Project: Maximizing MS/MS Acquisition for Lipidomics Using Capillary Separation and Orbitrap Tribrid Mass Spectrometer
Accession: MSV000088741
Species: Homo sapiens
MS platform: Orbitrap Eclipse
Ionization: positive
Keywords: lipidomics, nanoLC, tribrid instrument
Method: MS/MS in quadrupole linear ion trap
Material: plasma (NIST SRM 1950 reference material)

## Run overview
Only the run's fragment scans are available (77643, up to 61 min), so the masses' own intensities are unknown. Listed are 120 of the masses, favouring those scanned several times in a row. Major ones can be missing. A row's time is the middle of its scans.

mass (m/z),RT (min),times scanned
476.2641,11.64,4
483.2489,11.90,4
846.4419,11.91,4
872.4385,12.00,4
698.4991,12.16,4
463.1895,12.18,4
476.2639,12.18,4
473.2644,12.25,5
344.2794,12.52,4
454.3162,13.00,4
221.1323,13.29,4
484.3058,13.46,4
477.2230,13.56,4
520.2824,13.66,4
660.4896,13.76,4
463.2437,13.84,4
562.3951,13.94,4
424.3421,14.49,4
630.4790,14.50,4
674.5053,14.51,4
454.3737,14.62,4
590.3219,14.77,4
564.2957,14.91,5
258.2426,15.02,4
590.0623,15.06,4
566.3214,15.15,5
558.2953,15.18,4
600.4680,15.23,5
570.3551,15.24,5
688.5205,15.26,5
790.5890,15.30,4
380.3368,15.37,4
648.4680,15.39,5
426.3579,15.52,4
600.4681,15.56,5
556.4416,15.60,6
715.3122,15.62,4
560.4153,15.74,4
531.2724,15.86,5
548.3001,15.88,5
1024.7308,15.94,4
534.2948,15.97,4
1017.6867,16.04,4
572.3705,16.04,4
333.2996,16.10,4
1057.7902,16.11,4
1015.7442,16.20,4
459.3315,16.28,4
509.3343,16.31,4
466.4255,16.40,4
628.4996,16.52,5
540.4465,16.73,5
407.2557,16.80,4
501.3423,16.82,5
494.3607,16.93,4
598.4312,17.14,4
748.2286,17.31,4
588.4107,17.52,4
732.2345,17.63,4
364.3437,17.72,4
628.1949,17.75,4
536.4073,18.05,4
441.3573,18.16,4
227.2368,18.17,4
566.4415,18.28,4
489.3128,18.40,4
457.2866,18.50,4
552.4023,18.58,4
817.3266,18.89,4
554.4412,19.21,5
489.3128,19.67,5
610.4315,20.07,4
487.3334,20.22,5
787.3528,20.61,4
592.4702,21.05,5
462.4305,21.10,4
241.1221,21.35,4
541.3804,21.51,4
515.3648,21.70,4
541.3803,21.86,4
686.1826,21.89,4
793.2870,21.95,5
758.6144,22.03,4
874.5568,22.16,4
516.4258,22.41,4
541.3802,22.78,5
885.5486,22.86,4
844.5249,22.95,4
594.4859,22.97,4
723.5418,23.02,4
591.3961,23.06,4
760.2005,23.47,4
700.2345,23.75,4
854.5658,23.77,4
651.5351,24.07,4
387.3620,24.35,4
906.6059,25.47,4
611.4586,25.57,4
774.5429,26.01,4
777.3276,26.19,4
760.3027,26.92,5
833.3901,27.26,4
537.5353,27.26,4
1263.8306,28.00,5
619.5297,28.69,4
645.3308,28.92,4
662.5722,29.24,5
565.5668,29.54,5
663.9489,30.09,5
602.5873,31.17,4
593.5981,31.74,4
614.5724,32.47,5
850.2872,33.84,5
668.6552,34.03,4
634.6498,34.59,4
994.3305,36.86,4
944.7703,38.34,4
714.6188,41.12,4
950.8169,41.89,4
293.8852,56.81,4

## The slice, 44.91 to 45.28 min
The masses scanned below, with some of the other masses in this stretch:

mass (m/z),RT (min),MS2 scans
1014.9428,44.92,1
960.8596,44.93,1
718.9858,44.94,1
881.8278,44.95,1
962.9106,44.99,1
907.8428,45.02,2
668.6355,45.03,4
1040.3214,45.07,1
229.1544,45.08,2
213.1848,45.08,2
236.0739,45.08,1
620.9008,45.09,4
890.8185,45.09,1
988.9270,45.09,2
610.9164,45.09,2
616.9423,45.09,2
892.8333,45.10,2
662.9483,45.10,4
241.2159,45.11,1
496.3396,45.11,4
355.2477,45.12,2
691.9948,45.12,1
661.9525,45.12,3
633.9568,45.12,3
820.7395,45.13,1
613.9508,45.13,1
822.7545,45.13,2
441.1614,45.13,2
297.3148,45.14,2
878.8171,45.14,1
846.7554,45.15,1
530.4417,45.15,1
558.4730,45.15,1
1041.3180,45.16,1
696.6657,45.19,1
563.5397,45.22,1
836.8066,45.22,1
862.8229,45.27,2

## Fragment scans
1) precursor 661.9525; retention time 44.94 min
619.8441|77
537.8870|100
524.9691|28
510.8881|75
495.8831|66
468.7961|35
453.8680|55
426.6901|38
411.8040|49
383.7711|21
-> Reads as inorganic or metal-containing ion.

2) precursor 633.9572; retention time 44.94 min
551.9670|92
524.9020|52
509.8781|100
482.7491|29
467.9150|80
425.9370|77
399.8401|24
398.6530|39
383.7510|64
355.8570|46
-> Reads as inorganic or metal-containing ion.

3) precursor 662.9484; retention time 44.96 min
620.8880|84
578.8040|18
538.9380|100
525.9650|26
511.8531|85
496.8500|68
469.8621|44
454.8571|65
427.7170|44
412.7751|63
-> Reads as inorganic or metal-containing ion.

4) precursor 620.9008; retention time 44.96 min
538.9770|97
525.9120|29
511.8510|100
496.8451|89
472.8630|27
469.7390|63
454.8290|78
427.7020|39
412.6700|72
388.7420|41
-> Reads as inorganic or metal-containing ion.

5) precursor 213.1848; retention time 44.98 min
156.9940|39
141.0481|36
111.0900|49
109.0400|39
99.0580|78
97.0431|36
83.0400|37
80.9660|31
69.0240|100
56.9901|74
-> Tentative composition C13H25O2+. Much of the strong signal is not assigned to this ion.

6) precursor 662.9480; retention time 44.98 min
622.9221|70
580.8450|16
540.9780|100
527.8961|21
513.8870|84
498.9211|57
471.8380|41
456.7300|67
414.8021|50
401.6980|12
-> Reads as inorganic or metal-containing ion.

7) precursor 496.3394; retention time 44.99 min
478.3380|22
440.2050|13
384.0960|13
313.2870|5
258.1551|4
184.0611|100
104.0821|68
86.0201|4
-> Ion formula C24H51NO7P+; adduct and structure open. A better scan would help confirm this.

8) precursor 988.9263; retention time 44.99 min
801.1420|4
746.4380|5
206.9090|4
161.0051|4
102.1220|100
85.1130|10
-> Tentative composition C63H122NO6+. Much of the strong signal is not assigned to this ion.

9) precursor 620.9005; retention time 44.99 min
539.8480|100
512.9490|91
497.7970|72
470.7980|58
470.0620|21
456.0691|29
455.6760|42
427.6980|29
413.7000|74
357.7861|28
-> Reads as inorganic or metal-containing ion.

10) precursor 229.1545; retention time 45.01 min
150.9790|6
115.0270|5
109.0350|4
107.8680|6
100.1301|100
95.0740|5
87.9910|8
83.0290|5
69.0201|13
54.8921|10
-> Tentative composition C11H21N2O3+. A better scan would help confirm this. Much of the strong signal is not assigned to this ion.

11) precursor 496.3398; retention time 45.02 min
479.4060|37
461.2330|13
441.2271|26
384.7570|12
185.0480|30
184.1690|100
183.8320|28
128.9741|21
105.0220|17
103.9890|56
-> Tentative composition C24H51NO7P+.
Annotated peaks:
  128.9741 C4H2O3P+
  184.1690 C11H22NO+

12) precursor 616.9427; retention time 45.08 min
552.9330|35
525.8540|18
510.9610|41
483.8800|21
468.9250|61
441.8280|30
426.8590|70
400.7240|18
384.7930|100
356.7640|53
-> Reads as inorganic or metal-containing ion.

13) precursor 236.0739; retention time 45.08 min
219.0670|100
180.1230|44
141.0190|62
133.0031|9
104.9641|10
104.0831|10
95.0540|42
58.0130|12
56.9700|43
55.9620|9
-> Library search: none. Formula: undetermined. Mass differences fit C2H8NO4P to 95.0540.

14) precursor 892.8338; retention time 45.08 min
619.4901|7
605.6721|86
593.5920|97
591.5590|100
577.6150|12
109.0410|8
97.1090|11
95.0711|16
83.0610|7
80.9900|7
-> Tentative composition C56H110NO6+.

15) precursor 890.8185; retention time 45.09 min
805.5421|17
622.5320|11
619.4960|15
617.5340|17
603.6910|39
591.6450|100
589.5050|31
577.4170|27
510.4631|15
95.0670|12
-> Tentative composition C56H108NO6+.

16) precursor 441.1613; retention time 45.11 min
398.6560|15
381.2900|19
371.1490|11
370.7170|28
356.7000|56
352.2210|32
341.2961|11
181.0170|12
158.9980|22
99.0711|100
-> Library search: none. Formula: undetermined.

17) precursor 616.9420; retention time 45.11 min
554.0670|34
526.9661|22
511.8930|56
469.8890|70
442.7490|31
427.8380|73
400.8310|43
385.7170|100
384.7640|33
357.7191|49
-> Reads as inorganic or metal-containing ion.

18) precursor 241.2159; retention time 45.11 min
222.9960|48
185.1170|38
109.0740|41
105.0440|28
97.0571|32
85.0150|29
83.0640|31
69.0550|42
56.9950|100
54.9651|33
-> Tentative composition C15H29O2+. A better scan would help confirm this. Much of the strong signal is not assigned to this ion.

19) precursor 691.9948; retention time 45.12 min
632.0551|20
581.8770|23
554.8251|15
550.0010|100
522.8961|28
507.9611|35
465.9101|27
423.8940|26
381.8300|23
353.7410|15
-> Reads as inorganic or metal-containing ion.

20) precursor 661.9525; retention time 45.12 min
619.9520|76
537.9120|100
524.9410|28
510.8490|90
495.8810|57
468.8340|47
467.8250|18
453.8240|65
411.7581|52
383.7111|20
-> Reads as inorganic or metal-containing ion.

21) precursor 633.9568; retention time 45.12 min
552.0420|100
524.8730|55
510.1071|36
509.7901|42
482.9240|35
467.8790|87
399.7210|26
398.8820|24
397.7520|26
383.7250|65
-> Reads as inorganic or metal-containing ion.

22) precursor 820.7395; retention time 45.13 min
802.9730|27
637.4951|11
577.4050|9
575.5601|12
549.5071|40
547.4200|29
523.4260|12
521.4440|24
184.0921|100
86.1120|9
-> Tentative composition C51H98NO6+. A better scan would help confirm this. Much of the strong signal is not assigned to this ion.

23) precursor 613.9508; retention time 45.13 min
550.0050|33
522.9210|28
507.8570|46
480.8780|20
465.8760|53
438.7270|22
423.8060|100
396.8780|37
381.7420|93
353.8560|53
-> Reads as inorganic or metal-containing ion.

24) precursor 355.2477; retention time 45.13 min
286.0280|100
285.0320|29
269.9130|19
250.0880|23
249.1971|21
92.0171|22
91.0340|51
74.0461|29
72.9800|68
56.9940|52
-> Tentative composition C20H35O5+. This ion alone may not settle the call. Much of the strong signal is not assigned to this ion.

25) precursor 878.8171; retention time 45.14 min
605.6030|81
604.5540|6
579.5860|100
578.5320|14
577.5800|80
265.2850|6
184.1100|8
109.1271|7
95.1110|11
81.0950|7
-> Tentative composition C55H108NO6+. A better scan would help confirm this.

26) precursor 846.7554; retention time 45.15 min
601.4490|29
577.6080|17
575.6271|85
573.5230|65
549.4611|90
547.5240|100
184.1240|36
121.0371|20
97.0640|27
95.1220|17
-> Tentative composition C53H100NO6+. Much of the strong signal is not assigned to this ion.

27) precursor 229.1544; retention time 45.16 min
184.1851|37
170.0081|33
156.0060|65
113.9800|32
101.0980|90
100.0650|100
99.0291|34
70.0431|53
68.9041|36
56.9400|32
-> Tentative composition C11H21N2O3+. A better scan would help confirm this. Much of the strong signal is not assigned to this ion.

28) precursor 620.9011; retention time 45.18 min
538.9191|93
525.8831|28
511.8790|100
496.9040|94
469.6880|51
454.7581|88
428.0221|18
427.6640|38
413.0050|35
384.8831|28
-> Reads as inorganic or metal-containing ion.

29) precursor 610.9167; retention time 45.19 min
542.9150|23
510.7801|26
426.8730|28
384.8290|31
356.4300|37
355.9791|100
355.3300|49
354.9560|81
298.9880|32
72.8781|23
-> Reads as inorganic or metal-containing ion.

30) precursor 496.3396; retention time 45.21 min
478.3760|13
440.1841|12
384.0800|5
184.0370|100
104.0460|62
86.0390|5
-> Tentative composition C24H51NO7P+.
Annotated peaks:
  184.0370 C4H11NO5P+

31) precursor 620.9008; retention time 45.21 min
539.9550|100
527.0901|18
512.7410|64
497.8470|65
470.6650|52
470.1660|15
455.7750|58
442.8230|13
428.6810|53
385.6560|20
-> Reads as inorganic or metal-containing ion.

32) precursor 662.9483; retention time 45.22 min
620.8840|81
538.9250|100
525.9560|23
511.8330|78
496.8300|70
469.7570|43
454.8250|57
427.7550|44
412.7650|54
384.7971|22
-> Reads as inorganic or metal-containing ion.

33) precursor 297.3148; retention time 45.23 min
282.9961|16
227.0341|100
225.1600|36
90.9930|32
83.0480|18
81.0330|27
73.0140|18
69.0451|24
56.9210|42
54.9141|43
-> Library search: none. Formula: undetermined.

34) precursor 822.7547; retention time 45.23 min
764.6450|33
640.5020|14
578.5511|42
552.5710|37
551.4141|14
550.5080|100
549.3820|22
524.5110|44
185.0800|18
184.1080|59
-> Tentative composition C51H100NO6+.

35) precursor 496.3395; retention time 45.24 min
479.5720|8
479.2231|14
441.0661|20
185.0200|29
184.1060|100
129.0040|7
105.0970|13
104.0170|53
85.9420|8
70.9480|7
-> Tentative composition C24H51NO7P+. A better scan would help confirm this. Much of the strong signal is not assigned to this ion.

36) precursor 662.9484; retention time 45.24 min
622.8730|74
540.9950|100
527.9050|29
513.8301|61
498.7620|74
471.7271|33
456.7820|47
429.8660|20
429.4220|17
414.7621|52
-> Reads as inorganic or metal-containing ion.

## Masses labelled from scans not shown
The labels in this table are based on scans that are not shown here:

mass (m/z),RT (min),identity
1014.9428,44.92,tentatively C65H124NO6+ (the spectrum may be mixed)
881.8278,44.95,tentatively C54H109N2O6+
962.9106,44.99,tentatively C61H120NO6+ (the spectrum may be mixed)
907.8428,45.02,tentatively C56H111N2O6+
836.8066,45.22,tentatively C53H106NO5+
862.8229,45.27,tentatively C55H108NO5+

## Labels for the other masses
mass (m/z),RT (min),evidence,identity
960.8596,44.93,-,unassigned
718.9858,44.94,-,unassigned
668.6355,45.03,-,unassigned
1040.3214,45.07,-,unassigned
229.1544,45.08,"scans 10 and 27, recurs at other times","tentatively C11H21N2O3+ (the spectrum may be mixed) (perhaps background, or a peak's tail)"
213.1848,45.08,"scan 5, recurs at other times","tentatively C13H25O2+ (the spectrum may be mixed) (perhaps background, or a peak's tail)"
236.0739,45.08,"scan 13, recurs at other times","unassigned (perhaps background, or a peak's tail)"
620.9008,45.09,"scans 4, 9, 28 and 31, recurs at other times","probably an inorganic or metal-containing ion (perhaps background, or a peak's tail)"
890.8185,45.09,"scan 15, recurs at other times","tentatively C56H108NO6+ (perhaps background, or a peak's tail)"
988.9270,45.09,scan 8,tentatively C63H122NO6+ (the spectrum may be mixed)
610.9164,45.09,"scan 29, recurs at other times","probably an inorganic or metal-containing ion (perhaps background, or a peak's tail)"
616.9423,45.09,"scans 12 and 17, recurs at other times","probably an inorganic or metal-containing ion (perhaps background, or a peak's tail)"
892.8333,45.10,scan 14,tentatively C56H110NO6+
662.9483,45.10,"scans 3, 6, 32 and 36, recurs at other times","probably an inorganic or metal-containing ion (perhaps background, or a peak's tail)"
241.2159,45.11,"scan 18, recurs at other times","tentatively C15H29O2+ (the spectrum may be mixed) (perhaps background, or a peak's tail)"
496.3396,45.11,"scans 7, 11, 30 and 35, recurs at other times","probably C24H51NO7P+ (perhaps background, or a peak's tail)"
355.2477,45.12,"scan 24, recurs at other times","tentatively C20H35O5+ (the spectrum may be mixed) (perhaps background, or a peak's tail)"
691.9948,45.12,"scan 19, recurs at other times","probably an inorganic or metal-containing ion (perhaps background, or a peak's tail)"
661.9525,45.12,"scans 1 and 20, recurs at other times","probably an inorganic or metal-containing ion (perhaps background, or a peak's tail)"
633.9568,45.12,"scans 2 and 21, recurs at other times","probably an inorganic or metal-containing ion (perhaps background, or a peak's tail)"
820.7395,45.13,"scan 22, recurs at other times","tentatively C51H98NO6+ (the spectrum may be mixed) (perhaps background, or a peak's tail)"
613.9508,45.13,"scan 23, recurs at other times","probably an inorganic or metal-containing ion (perhaps background, or a peak's tail)"
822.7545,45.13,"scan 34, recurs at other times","tentatively C51H100NO6+ (perhaps background, or a peak's tail)"
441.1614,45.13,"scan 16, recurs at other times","unassigned (perhaps background, or a peak's tail)"
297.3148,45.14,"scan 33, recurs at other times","unassigned (perhaps background, or a peak's tail)"
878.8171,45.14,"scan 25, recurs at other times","tentatively C55H108NO6+ (perhaps background, or a peak's tail)"
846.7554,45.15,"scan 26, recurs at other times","tentatively C53H100NO6+ (the spectrum may be mixed) (perhaps background, or a peak's tail)"
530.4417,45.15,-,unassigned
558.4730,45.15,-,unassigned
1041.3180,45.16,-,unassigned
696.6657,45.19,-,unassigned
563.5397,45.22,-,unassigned